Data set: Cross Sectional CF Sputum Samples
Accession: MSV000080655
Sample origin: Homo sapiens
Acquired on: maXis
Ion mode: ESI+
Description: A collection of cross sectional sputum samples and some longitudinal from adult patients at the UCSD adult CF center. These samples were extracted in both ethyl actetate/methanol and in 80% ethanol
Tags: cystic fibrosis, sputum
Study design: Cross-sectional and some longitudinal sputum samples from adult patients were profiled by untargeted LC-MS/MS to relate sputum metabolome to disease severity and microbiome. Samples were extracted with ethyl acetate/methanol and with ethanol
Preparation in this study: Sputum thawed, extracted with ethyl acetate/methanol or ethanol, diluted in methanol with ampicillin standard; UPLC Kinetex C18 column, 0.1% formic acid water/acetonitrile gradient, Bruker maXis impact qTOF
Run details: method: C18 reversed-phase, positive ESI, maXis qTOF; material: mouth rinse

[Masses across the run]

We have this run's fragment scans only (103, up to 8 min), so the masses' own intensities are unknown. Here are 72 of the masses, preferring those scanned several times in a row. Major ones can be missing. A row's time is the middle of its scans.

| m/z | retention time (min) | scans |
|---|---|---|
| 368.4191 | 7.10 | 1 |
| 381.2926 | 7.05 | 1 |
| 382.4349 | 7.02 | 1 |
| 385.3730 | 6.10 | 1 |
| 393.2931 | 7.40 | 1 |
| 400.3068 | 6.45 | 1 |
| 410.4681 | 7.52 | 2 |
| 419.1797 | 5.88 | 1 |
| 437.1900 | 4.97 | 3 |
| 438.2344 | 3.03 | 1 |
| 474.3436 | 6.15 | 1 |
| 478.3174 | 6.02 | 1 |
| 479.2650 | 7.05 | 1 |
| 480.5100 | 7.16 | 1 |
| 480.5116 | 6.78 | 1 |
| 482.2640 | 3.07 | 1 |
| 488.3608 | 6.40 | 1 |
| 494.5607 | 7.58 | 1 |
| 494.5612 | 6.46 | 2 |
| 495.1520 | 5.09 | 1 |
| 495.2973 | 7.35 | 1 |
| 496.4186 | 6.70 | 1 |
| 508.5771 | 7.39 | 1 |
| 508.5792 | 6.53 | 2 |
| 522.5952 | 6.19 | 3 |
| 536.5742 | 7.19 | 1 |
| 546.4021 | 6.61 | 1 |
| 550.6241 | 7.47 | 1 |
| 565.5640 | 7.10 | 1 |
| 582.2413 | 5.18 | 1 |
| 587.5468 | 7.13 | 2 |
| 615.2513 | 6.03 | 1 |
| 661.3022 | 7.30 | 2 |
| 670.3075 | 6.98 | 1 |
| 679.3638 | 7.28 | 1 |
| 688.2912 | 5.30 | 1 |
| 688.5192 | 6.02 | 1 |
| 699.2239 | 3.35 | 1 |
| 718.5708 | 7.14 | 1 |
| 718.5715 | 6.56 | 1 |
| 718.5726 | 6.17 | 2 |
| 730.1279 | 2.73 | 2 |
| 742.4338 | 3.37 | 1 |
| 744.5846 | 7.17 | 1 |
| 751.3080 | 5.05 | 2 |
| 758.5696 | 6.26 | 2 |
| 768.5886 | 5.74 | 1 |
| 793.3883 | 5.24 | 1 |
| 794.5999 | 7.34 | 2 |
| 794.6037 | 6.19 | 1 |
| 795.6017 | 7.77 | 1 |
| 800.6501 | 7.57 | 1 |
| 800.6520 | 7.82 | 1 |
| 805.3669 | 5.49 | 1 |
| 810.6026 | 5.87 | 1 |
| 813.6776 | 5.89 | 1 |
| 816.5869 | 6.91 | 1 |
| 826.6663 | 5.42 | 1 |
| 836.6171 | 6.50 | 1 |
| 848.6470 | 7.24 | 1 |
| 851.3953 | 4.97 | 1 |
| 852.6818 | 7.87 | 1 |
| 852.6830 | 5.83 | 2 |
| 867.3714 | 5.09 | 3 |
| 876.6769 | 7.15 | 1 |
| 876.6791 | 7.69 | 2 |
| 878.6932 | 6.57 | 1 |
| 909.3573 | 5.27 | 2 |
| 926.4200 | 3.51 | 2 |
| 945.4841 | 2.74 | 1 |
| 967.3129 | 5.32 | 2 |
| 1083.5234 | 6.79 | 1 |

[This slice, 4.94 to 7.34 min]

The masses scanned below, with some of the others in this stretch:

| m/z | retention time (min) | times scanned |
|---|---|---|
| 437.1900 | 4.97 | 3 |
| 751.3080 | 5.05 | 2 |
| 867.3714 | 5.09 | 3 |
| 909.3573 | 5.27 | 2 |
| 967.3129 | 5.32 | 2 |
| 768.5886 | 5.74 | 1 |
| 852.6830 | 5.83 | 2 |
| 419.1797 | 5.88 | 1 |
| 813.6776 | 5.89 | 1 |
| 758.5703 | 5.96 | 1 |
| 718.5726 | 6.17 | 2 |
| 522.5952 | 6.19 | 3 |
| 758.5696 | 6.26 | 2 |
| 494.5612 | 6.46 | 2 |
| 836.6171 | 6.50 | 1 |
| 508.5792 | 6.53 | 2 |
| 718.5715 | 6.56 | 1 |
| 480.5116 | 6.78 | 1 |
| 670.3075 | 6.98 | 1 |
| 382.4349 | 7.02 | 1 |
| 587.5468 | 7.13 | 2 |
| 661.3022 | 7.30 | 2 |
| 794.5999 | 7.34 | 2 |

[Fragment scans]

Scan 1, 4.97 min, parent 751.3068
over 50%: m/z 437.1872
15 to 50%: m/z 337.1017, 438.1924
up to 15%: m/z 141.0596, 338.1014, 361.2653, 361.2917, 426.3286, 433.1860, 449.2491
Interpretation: Candidate ion formulas, none certain: C40H51N2O8S2+, score 0.19. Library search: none.

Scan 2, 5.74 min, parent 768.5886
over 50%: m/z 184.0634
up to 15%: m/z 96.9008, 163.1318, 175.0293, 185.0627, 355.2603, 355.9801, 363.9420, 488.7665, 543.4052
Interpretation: Best ion formula, uncertain: C44H83NO7P+.

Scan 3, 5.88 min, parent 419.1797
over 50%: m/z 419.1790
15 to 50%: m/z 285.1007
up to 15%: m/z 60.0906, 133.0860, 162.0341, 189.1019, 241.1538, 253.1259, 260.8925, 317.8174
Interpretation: Candidate ion formulas, none certain: C22H25F2N2O4+, score 0.87. If right, neutral C22H24F2N2O4, [M+H]+. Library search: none.

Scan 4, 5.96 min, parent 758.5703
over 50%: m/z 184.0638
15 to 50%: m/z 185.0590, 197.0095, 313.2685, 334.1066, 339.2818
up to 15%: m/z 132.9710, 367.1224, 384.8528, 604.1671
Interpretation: Best ion formula, uncertain: C42H81NO8P+.

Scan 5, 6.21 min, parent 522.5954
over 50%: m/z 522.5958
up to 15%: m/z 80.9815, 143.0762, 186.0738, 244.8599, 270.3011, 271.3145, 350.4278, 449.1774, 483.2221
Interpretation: Best ion formula, uncertain: C36H76N+.

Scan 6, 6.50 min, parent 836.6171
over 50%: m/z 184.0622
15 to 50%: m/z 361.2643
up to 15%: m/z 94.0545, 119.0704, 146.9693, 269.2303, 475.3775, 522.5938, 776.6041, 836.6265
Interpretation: Formula: undetermined. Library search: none.

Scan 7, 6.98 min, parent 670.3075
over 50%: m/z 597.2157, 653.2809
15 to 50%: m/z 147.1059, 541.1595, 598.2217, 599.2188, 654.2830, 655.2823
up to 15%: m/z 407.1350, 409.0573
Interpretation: Losses from the precursor: NH3 to 653.2809. Formula: undetermined. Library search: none.

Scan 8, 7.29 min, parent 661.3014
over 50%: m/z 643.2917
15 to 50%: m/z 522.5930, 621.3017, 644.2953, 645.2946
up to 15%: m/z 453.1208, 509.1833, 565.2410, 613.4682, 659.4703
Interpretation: Losses from the precursor: H2O to 643.2917. Candidate ion formulas, none certain: C38H45O10+, score 0.77; C36H46NaO10+, score 0.15. If right, neutral C38H44O10, [M+H]+. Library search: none.

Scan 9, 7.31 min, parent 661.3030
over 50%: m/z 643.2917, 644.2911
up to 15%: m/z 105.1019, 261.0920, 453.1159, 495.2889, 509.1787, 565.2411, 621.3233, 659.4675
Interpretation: Losses from the precursor: H2O to 643.2917. Formula: undetermined. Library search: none.

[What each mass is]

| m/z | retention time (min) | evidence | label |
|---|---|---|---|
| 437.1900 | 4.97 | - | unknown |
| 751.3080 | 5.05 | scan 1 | unknown |
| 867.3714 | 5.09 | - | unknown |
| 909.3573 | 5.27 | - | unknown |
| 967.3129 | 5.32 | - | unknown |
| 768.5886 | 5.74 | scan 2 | tentatively C44H83NO7P+ |
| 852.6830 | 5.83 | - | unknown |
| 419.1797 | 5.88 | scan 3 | unknown |
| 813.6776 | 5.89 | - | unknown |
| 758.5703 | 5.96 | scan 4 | tentatively C42H81NO8P+ |
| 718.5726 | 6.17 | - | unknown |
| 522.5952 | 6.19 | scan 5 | tentatively C36H76N+ |
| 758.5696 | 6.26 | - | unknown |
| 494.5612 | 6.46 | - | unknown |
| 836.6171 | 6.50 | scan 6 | unknown |
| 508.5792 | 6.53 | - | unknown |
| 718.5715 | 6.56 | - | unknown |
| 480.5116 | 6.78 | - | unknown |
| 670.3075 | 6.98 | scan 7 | unknown |
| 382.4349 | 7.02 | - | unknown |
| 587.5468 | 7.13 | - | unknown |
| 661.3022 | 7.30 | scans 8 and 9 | unknown |
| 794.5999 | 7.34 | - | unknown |